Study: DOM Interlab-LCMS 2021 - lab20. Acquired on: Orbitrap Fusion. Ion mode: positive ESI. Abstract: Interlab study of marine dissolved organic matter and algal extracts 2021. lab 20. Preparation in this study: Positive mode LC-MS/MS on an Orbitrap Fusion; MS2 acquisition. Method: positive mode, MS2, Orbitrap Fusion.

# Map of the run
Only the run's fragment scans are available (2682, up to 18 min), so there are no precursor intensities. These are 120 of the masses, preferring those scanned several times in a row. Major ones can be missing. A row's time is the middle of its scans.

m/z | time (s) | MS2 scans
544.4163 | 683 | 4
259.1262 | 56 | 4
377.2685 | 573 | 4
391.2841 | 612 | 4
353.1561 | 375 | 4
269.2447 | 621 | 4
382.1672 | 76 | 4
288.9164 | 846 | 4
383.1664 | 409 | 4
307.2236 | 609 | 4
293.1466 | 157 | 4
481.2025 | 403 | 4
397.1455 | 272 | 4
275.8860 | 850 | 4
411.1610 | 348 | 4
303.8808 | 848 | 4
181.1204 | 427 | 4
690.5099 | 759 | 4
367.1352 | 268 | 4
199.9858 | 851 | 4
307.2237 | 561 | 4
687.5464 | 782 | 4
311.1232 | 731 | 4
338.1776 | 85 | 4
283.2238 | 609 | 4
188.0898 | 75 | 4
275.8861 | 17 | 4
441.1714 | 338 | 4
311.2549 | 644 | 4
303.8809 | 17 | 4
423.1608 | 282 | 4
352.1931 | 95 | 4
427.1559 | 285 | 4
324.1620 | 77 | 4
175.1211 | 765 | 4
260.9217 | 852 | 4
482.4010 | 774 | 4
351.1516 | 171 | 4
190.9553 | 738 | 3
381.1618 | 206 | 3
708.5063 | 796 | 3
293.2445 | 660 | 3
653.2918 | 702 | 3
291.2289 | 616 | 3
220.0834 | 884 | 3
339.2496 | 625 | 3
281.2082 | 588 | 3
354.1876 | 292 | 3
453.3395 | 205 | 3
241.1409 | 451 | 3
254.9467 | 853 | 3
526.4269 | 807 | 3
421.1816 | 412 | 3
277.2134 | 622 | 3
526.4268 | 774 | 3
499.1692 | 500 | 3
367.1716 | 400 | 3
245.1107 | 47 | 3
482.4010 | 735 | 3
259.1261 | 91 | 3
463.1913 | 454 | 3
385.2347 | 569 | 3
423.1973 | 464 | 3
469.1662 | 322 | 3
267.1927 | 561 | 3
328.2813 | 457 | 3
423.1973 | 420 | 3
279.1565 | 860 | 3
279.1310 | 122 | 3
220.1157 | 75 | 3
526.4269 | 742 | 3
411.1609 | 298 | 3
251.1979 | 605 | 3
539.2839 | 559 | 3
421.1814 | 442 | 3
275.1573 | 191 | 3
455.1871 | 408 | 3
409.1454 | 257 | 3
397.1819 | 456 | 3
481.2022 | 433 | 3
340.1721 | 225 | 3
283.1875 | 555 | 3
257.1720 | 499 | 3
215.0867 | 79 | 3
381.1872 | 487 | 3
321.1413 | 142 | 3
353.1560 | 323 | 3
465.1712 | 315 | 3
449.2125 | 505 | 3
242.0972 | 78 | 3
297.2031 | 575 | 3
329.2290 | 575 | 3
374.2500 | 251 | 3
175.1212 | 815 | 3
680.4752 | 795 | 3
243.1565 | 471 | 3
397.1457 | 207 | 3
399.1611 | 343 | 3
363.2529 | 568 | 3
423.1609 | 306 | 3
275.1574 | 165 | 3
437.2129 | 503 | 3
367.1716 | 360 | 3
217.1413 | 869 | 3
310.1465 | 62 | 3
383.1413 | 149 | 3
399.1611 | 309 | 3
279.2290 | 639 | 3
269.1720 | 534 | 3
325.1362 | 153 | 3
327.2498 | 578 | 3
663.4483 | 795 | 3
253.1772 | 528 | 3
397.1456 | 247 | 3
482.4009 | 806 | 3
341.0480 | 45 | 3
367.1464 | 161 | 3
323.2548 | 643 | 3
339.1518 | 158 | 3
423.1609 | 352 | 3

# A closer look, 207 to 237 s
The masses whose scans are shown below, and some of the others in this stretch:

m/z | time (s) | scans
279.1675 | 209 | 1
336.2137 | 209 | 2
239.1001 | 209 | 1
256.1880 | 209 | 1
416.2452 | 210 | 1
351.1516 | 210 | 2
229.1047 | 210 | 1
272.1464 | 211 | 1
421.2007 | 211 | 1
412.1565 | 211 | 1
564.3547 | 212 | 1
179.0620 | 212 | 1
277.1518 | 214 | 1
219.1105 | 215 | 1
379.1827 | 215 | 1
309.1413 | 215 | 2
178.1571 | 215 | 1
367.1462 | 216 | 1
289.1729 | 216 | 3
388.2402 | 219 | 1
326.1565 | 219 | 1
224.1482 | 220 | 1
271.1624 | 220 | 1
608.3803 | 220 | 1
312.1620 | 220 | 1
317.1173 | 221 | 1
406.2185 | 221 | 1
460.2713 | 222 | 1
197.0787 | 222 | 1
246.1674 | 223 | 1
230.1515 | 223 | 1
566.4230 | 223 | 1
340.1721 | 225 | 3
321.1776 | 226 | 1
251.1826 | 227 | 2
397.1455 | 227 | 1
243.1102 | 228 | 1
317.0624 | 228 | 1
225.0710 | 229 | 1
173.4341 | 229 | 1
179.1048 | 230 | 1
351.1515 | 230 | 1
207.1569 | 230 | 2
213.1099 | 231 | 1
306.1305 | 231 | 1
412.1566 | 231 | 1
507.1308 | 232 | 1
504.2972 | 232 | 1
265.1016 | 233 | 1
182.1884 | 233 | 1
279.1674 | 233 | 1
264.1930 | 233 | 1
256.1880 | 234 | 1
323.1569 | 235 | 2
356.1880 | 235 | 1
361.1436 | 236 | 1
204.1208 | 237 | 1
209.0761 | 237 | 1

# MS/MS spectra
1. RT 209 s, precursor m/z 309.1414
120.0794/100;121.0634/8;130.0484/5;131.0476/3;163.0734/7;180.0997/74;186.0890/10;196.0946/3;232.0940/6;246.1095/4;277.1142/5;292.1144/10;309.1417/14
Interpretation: C15H21N2O5+; most likely C15H20N2O5 as [M+H]+. No structure assigned. (p = 0.99). Class: Carboxylic acids and derivatives.
Peak assignments:
309.1417 = C15H21N2O5+ precursor
292.1144 = C15H18NO5+
277.1142 = C14H17N2O4+
246.1095 = C14H16NO3+
232.0940 = C13H14NO3+
186.0890 = C12H12NO+
180.0997 = C10H14NO2+
163.0734 = C10H11O2+
130.0484 = C5H8NO3+
121.0634 = C8H9O+
120.0794 = C8H10N+
Structure candidates for C15H20N2O5 [M+H]+, most likely first:
COC(=O)C(Cc1ccccc1)NC(=O)CCC(N)C(=O)O (in silico), p=0.23
something else, p=0.77

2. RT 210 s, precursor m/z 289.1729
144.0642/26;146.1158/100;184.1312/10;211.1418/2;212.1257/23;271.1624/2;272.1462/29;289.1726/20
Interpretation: C13H25N2O5+; most likely C13H24N2O5 as [M+H]+. No structure assigned. (p = 0.99).
Peak assignments:
289.1726 = C13H25N2O5+ precursor
272.1462 = C13H22NO5+
212.1257 = C11H18NO3+
184.1312 = C10H18NO2+
146.1158 = C7H16NO2+
144.0642 = C6H10NO3+
Structure candidates for C13H24N2O5 [M+H]+, most likely first:
COC(=O)C(N)CCC(=O)NC(CC(C)C)C(=O)OC (in silico), p=0.12
something else, p=0.88

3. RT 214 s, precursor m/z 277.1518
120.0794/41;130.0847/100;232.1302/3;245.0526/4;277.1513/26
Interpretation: C15H21N2O3+; most likely C15H20N2O3 as [M+H]+. No structure assigned. (p = 0.87). Class: Carboxylic acids and derivatives.
Peak assignments:
277.1513 = C15H21N2O3+ precursor
130.0847 = C6H12NO2+
120.0794 = C8H10N+

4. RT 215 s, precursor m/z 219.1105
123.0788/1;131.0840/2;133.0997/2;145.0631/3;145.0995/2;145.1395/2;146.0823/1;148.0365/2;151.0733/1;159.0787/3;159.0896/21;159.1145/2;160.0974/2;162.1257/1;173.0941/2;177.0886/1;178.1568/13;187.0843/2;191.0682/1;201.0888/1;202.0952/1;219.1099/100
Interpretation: C12H15N2O2+; most likely C12H14N2O2 as [M+H]+. No structure assigned. (p = 0.85).
Peak assignments:
219.1099 = C12H15N2O2+ precursor
187.0843 = C11H11N2O+
177.0886 = C11H13O2+
160.0974 = C10H12N2+•
159.0896 = C10H11N2+
159.0787 = C11H11O+
151.0733 = C9H11O2+
145.0995 = C11H13+
145.0631 = C10H9O+
133.0997 = C10H13+
131.0840 = C10H11+
123.0788 = C8H11O+

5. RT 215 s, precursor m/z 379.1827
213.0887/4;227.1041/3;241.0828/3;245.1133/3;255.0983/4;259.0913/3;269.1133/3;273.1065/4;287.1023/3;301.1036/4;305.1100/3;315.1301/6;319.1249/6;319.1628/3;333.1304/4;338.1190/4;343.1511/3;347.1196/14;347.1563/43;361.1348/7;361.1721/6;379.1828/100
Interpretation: Mass differences fit H2O to 361.1721, CH4O to 347.1563.

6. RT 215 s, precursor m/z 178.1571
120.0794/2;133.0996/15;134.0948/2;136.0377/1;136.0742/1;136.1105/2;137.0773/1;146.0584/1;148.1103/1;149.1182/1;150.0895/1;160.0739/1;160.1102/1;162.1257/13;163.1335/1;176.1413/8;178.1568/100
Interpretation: C12H20N+; most likely C12H19N as [M+H]+. No structure assigned. (p = 0.98). Class: Benzene and substituted derivatives.
Peak assignments:
178.1568 = C12H20N+ precursor
162.1257 = C11H16N+
148.1103 = C10H14N+
136.1105 = C9H14N+
134.0948 = C9H12N+
133.0996 = C10H13+
120.0794 = C8H10N+
Structure candidates for C12H19N [M+H]+, most likely first:
2,6-Diisopropylaniline, CC(C)c1cccc(C(C)C)c1N, p=0.31
something else, p=0.69

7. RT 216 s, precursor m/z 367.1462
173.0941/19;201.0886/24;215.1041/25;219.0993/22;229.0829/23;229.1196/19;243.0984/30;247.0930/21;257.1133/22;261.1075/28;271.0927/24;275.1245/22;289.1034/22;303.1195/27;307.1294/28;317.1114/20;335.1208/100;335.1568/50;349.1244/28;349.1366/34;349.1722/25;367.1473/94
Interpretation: Mass differences fit CH4O to 335.1208.

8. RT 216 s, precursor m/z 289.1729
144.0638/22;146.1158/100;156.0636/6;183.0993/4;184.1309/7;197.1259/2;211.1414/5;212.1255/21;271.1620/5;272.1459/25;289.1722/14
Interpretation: C13H25N2O5+; most likely C13H24N2O5 as [M+H]+. No structure assigned. (p = 0.99). Class: Carboxylic acids and derivatives.
Peak assignments:
289.1722 = C13H25N2O5+ precursor
272.1459 = C13H22NO5+
271.1620 = C13H23N2O4+
212.1255 = C11H18NO3+
211.1414 = C11H19N2O2+
184.1309 = C10H18NO2+
183.0993 = C10H15O3+
156.0636 = C7H10NO3+
146.1158 = C7H16NO2+
144.0638 = C6H10NO3+
Structure candidates for C13H24N2O5 [M+H]+, most likely first:
COC(=O)C(N)CCC(=O)NC(CC(C)C)C(=O)OC (in silico), p=0.12
something else, p=0.88

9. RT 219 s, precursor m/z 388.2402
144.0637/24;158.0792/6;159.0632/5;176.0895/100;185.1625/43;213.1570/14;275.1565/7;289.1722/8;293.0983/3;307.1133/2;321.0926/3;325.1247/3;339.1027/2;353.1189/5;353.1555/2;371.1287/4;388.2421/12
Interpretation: C18H34N3O6+; most likely C18H33N3O6 as [M+H]+. No structure assigned. (p = 0.96).
Peak assignments:
388.2421 = C18H34N3O6+ precursor
289.1722 = C13H25N2O5+
275.1565 = C12H23N2O5+
213.1570 = C11H21N2O2+
185.1625 = C10H21N2O+
176.0895 = C7H14NO4+
159.0632 = C7H11O4+
158.0792 = C7H12NO3+
144.0637 = C6H10NO3+

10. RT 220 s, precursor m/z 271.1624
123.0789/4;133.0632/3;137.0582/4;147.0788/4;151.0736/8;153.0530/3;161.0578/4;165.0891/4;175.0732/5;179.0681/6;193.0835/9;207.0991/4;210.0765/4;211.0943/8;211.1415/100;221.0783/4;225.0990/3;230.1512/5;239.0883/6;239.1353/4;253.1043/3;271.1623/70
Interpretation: Comes out with scan 2, and together they fit one molecule, C13H24N2O5, as [M+H]+ there and [M+H-H2O]+ here. That would make the ion C13H23N2O4+.
Peak assignments:
271.1623 = C13H23N2O4+ precursor
211.1415 = C11H19N2O2+
211.0943 = C11H15O4+
193.0835 = C11H13O3+
179.0681 = C10H11O3+
175.0732 = C11H11O2+
165.0891 = C10H13O2+
151.0736 = C9H11O2+

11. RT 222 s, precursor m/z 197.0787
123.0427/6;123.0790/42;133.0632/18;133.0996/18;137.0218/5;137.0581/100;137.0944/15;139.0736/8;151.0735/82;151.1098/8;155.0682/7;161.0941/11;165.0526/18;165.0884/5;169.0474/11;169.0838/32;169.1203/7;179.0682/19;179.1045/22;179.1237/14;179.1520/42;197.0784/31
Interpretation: The ion is C10H13O4+. (p = 1.00).
Peak assignments:
197.0784 = C10H13O4+ precursor
179.0682 = C10H11O3+
169.0838 = C9H13O3+
169.0474 = C8H9O4+
165.0526 = C9H9O3+
155.0682 = C8H11O3+
151.0735 = C9H11O2+
139.0736 = C8H11O2+
137.0581 = C8H9O2+
137.0218 = C7H5O3+
133.0632 = C9H9O+
123.0790 = C8H11O+
123.0427 = C7H7O2+

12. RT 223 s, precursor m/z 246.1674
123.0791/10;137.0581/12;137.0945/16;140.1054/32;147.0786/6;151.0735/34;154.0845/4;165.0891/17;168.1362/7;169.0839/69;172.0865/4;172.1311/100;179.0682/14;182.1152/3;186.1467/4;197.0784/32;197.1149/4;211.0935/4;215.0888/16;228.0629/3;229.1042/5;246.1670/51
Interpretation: The ion is C12H24NO4+. (p = 1.00).
Peak assignments:
246.1670 = C12H24NO4+ precursor
172.1311 = C9H18NO2+
169.0839 = C9H13O3+
168.1362 = C10H18NO+
165.0891 = C10H13O2+
151.0735 = C9H11O2+
147.0786 = C10H11O+
140.1054 = C8H14NO+
137.0945 = C9H13O+
123.0791 = C8H11O+

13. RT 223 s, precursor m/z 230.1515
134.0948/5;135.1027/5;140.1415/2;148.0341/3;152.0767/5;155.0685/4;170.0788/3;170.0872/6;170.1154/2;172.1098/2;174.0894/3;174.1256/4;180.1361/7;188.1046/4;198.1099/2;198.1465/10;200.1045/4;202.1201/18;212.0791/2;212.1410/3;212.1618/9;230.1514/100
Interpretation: Ion formula probably C15H20NO+.

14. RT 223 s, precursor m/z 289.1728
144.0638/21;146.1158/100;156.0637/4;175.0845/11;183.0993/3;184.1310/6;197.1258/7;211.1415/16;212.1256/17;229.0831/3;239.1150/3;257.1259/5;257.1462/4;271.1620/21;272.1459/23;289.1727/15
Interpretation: C13H25N2O5+; most likely C13H24N2O5 as [M+H]+. No structure assigned. (p = 0.98).
Peak assignments:
289.1727 = C13H25N2O5+ precursor
272.1459 = C13H22NO5+
271.1620 = C13H23N2O4+
257.1462 = C12H21N2O4+
212.1256 = C11H18NO3+
211.1415 = C11H19N2O2+
197.1258 = C10H17N2O2+
184.1310 = C10H18NO2+
175.0845 = C10H11N2O+
156.0637 = C7H10NO3+
146.1158 = C7H16NO2+
144.0638 = C6H10NO3+
Structure candidates for C13H24N2O5 [M+H]+, most likely first:
COC(=O)C(N)CCC(=O)NC(CC(C)C)C(=O)OC (in silico), p=0.12
something else, p=0.88

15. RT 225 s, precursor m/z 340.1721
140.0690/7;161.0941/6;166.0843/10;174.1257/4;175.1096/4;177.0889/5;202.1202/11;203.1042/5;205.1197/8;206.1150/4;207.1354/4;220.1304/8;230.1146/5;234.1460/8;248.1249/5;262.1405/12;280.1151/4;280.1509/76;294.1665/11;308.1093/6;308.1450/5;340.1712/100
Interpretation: C17H26NO6+; most likely C17H25NO6 as [M+H]+. No structure assigned. (p = 0.90).
Peak assignments:
340.1712 = C17H26NO6+ precursor
308.1450 = C16H22NO5+
294.1665 = C16H24NO4+
280.1509 = C15H22NO4+
280.1151 = C14H18NO5+
262.1405 = C15H20NO3+
248.1249 = C14H18NO3+
234.1460 = C14H20NO2+
230.1146 = C14H16NO2+
220.1304 = C13H18NO2+
207.1354 = C13H19O2+
206.1150 = C12H16NO2+
205.1197 = C13H17O2+
203.1042 = C13H15O2+
202.1202 = C13H16NO+
177.0889 = C11H13O2+
175.1096 = C12H15O+
174.1257 = C12H16N+
166.0843 = C9H12NO2+
161.0941 = C11H13O+
140.0690 = C7H10NO2+

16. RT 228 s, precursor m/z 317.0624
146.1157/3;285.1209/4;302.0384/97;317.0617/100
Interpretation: The ion is C16H13O7+. (p = 0.99).
Peak assignments:
317.0617 = C16H13O7+ precursor
302.0384 = C15H10O7+•

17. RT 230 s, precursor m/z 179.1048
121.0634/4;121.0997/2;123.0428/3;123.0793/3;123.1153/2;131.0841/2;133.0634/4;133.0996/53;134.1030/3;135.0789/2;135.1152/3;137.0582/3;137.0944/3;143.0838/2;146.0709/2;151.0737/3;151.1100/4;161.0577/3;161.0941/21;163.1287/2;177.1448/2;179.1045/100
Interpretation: The ion is C11H15O2+. (p = 1.00).
Peak assignments:
179.1045 = C11H15O2+ precursor
161.0941 = C11H13O+
151.1100 = C10H15O+
151.0737 = C9H11O2+
137.0944 = C9H13O+
137.0582 = C8H9O2+
135.1152 = C10H15+
133.0996 = C10H13+
133.0634 = C9H9O+
131.0841 = C10H11+
123.0793 = C8H11O+
123.0428 = C7H7O2+
121.0634 = C8H9O+

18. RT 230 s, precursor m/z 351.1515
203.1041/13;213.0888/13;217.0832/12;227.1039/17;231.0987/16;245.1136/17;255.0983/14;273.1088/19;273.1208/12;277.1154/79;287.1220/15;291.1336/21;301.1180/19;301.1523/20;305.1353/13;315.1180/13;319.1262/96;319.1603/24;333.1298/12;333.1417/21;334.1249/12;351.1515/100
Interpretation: Ion formula probably C17H23N2O6+. The call may need more than this one scan. (p = 0.65).
Peak assignments:
351.1515 = C17H23N2O6+ precursor
334.1249 = C17H20NO6+
333.1417 = C17H21N2O5+
319.1262 = C16H19N2O5+
277.1154 = C14H17N2O4+
273.1208 = C15H17N2O3+
273.1088 = C16H17O4+
255.0983 = C16H15O3+
245.1136 = C15H17O3+
231.0987 = C14H15O3+
227.1039 = C15H15O2+
217.0832 = C13H13O3+
213.0888 = C14H13O2+
203.1041 = C13H15O2+

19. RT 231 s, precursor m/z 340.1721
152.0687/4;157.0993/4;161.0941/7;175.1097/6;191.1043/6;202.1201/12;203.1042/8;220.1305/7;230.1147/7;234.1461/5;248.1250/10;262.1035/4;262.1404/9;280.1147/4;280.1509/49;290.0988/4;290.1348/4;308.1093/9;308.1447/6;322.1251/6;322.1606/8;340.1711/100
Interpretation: C17H26NO6+; most likely C17H25NO6 as [M+H]+. No structure assigned. (p = 0.90).
Peak assignments:
340.1711 = C17H26NO6+ precursor
322.1606 = C17H24NO5+
308.1447 = C16H22NO5+
290.1348 = C16H20NO4+
280.1509 = C15H22NO4+
280.1147 = C14H18NO5+
262.1404 = C15H20NO3+
262.1035 = C14H16NO4+
248.1250 = C14H18NO3+
234.1461 = C14H20NO2+
230.1147 = C14H16NO2+
220.1305 = C13H18NO2+
203.1042 = C13H15O2+
202.1201 = C13H16NO+
191.1043 = C12H15O2+
175.1097 = C12H15O+
161.0941 = C11H13O+
157.0993 = C12H13+
152.0687 = C8H10NO2+

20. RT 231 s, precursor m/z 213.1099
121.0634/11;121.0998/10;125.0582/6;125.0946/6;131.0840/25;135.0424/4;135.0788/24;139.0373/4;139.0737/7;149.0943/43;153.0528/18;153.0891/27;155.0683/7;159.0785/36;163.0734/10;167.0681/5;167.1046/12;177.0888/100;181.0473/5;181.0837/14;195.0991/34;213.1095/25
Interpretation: The ion is C11H17O4+. (p = 1.00).
Peak assignments:
213.1095 = C11H17O4+ precursor
195.0991 = C11H15O3+
181.0837 = C10H13O3+
177.0888 = C11H13O2+
167.1046 = C10H15O2+
167.0681 = C9H11O3+
163.0734 = C10H11O2+
159.0785 = C11H11O+
155.0683 = C8H11O3+
153.0891 = C9H13O2+
153.0528 = C8H9O3+
149.0943 = C10H13O+
139.0737 = C8H11O2+
139.0373 = C7H7O3+
135.0788 = C9H11O+
135.0424 = C8H7O2+
131.0840 = C10H11+
125.0946 = C8H13O+
125.0582 = C7H9O2+
121.0998 = C9H13+
121.0634 = C8H9O+

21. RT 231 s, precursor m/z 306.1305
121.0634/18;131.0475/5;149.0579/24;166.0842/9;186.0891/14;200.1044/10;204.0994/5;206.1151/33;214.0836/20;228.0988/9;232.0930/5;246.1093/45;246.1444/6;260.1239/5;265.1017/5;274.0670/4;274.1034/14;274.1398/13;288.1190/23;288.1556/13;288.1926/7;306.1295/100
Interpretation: The ion is C16H20NO5+. (p = 1.00).
Peak assignments:
306.1295 = C16H20NO5+ precursor
288.1190 = C16H18NO4+
274.1034 = C15H16NO4+
246.1093 = C14H16NO3+
228.0988 = C14H14NO2+
214.0836 = C13H12NO2+
206.1151 = C12H16NO2+
204.0994 = C12H14NO2+
200.1044 = C13H14NO+
186.0891 = C12H12NO+
166.0842 = C9H12NO2+
149.0579 = C9H9O2+
131.0475 = C9H7O+
121.0634 = C8H9O+

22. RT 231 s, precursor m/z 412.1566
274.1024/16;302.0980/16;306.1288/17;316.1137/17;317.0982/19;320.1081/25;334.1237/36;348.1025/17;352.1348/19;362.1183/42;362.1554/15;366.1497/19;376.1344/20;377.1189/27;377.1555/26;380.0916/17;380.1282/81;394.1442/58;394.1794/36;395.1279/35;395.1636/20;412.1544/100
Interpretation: The ion is C19H26NO9+. (p = 0.90).
Peak assignments:
412.1544 = C19H26NO9+ precursor
395.1279 = C19H23O9+
394.1442 = C19H24NO8+
380.1282 = C18H22NO8+
377.1189 = C19H21O8+
376.1344 = C19H22NO7+
366.1497 = C18H24NO7+
362.1183 = C18H20NO7+
352.1348 = C17H22NO7+
348.1025 = C17H18NO7+
334.1237 = C17H20NO6+
320.1081 = C16H18NO6+
317.0982 = C17H17O6+
316.1137 = C17H18NO5+
306.1288 = C16H20NO5+
302.0980 = C16H16NO5+
274.1024 = C12H18O7+•

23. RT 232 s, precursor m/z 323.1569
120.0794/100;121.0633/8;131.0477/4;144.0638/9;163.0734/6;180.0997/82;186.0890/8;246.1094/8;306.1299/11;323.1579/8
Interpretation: C16H23N2O5+; most likely C16H22N2O5 as [M+H]+. No structure assigned. (p = 0.99).
Peak assignments:
323.1579 = C16H23N2O5+ precursor
306.1299 = C16H20NO5+
246.1094 = C14H16NO3+
186.0890 = C12H12NO+
180.0997 = C10H14NO2+
163.0734 = C10H11O2+
144.0638 = C6H10NO3+
121.0633 = C8H9O+
120.0794 = C8H10N+
Structure candidates for C16H22N2O5 [M+H]+, most likely first:
COC(=O)C(N)CCC(=O)NC(Cc1ccccc1)C(=O)OC (in silico), p=0.19
something else, p=0.81

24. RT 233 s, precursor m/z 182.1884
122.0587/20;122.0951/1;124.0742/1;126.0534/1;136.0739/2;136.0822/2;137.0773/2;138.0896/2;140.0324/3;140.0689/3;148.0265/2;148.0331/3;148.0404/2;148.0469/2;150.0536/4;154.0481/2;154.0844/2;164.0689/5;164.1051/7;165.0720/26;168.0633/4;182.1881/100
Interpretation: Ion formula probably C12H24N+.

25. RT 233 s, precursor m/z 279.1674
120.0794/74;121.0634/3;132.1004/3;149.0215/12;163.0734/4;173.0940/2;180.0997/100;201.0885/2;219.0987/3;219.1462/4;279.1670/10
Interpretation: C15H23N2O3+; most likely C15H22N2O3 as [M+H]+. No structure assigned. (p = 0.97). Class: Carboxylic acids and derivatives.
Peak assignments:
279.1670 = C15H23N2O3+ precursor
180.0997 = C10H14NO2+
163.0734 = C10H11O2+
149.0215 = C8H5O3+
120.0794 = C8H10N+

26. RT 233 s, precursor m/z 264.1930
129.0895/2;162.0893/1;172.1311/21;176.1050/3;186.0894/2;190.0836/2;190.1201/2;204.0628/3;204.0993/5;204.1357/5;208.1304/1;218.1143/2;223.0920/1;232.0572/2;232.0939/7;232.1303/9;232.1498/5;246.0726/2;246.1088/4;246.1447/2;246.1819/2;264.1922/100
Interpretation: C16H26NO2+; most likely C16H25NO2 as [M+H]+. No structure assigned.

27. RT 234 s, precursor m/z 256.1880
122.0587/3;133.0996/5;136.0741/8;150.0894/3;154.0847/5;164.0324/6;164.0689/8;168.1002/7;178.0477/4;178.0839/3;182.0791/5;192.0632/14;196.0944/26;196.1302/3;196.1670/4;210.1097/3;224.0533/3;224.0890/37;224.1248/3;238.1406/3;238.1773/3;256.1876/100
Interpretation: Mass differences fit C2H4O2 to 196.1670. Fragments with one fitting formula: 168.1002 C9H14NO2+, 154.0847 C8H12NO2+.

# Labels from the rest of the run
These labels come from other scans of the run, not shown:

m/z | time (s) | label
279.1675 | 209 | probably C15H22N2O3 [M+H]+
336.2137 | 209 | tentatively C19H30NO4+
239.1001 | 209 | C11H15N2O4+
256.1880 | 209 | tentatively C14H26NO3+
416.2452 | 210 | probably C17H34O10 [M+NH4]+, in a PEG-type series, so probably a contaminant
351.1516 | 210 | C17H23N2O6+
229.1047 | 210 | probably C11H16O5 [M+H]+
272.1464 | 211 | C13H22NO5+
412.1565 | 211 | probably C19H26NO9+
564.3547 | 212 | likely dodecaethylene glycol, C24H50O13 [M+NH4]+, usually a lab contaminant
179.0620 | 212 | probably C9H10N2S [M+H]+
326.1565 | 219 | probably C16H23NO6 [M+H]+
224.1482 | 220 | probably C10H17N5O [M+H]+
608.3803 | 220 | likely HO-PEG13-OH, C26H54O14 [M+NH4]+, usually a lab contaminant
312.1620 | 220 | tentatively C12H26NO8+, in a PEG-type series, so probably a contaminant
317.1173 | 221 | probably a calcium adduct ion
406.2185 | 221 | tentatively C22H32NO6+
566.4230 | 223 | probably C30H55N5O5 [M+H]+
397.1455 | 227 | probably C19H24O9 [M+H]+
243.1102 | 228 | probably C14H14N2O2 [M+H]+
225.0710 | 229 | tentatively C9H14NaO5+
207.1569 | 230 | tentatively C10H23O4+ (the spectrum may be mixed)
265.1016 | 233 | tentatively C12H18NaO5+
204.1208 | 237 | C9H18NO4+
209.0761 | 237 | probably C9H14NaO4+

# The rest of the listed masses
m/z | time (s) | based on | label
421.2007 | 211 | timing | probably [M+Na]+ of the molecule that gives 416.2452 (C17H34O10), in a PEG-type series, so probably a contaminant
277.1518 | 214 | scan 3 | probably C15H20N2O3 [M+H]+
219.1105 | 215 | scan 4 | probably C12H14N2O2 [M+H]+
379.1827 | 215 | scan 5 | no label
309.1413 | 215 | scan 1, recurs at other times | probably C15H20N2O5 [M+H]+ (perhaps background, or a peak's tail)
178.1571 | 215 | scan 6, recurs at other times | probably C12H19N [M+H]+ (perhaps background, or a peak's tail)
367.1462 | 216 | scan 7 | no label
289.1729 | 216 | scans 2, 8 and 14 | probably C13H24N2O5 [M+H]+
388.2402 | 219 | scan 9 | probably C18H33N3O6 [M+H]+
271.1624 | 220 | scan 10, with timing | probably [M+H-H2O]+ of the molecule that gives 289.1729 (C13H24N2O5)
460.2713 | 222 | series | likely an ethoxylated polymer, one of a series with steps of C2H4O
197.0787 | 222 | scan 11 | C10H13O4+
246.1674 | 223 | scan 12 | C12H24NO4+
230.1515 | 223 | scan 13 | tentatively C15H20NO+
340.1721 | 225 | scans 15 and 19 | probably C17H25NO6 [M+H]+
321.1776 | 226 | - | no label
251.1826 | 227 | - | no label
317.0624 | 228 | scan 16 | C16H13O7+
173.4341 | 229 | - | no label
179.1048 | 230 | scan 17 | C11H15O2+
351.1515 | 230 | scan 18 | tentatively C17H23N2O6+
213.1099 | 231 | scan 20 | C11H17O4+
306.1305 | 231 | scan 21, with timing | probably [M+H-NH3]+ of the molecule that gives 323.1569 (C16H22N2O5)
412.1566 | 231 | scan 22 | C19H26NO9+
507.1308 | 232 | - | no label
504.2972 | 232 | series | likely an ethoxylated polymer, one of a series with steps of C2H4O
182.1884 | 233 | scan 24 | tentatively C12H24N+
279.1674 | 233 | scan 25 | probably C15H22N2O3 [M+H]+
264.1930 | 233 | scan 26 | probably C16H25NO2 [M+H]+
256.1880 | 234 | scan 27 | no label
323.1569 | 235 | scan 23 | probably C16H22N2O5 [M+H]+
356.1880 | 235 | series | likely an ethoxylated polymer, one of a series with steps of C2H4O
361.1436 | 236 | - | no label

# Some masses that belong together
- At 210 s, 2 masses probably come from one molecule, C17H34O10, in a PEG-type series, so probably a contaminant: 416.2452 [M+NH4]+ and 421.2007 [M+Na]+.
- At 216 s, 2 masses probably come from one molecule, C13H24N2O5: 289.1729 [M+H]+ and 271.1624 [M+H-H2O]+.
- At 235 s, 2 masses probably come from one molecule, C16H22N2O5: 323.1569 [M+H]+ and 306.1305 [M+H-NH3]+.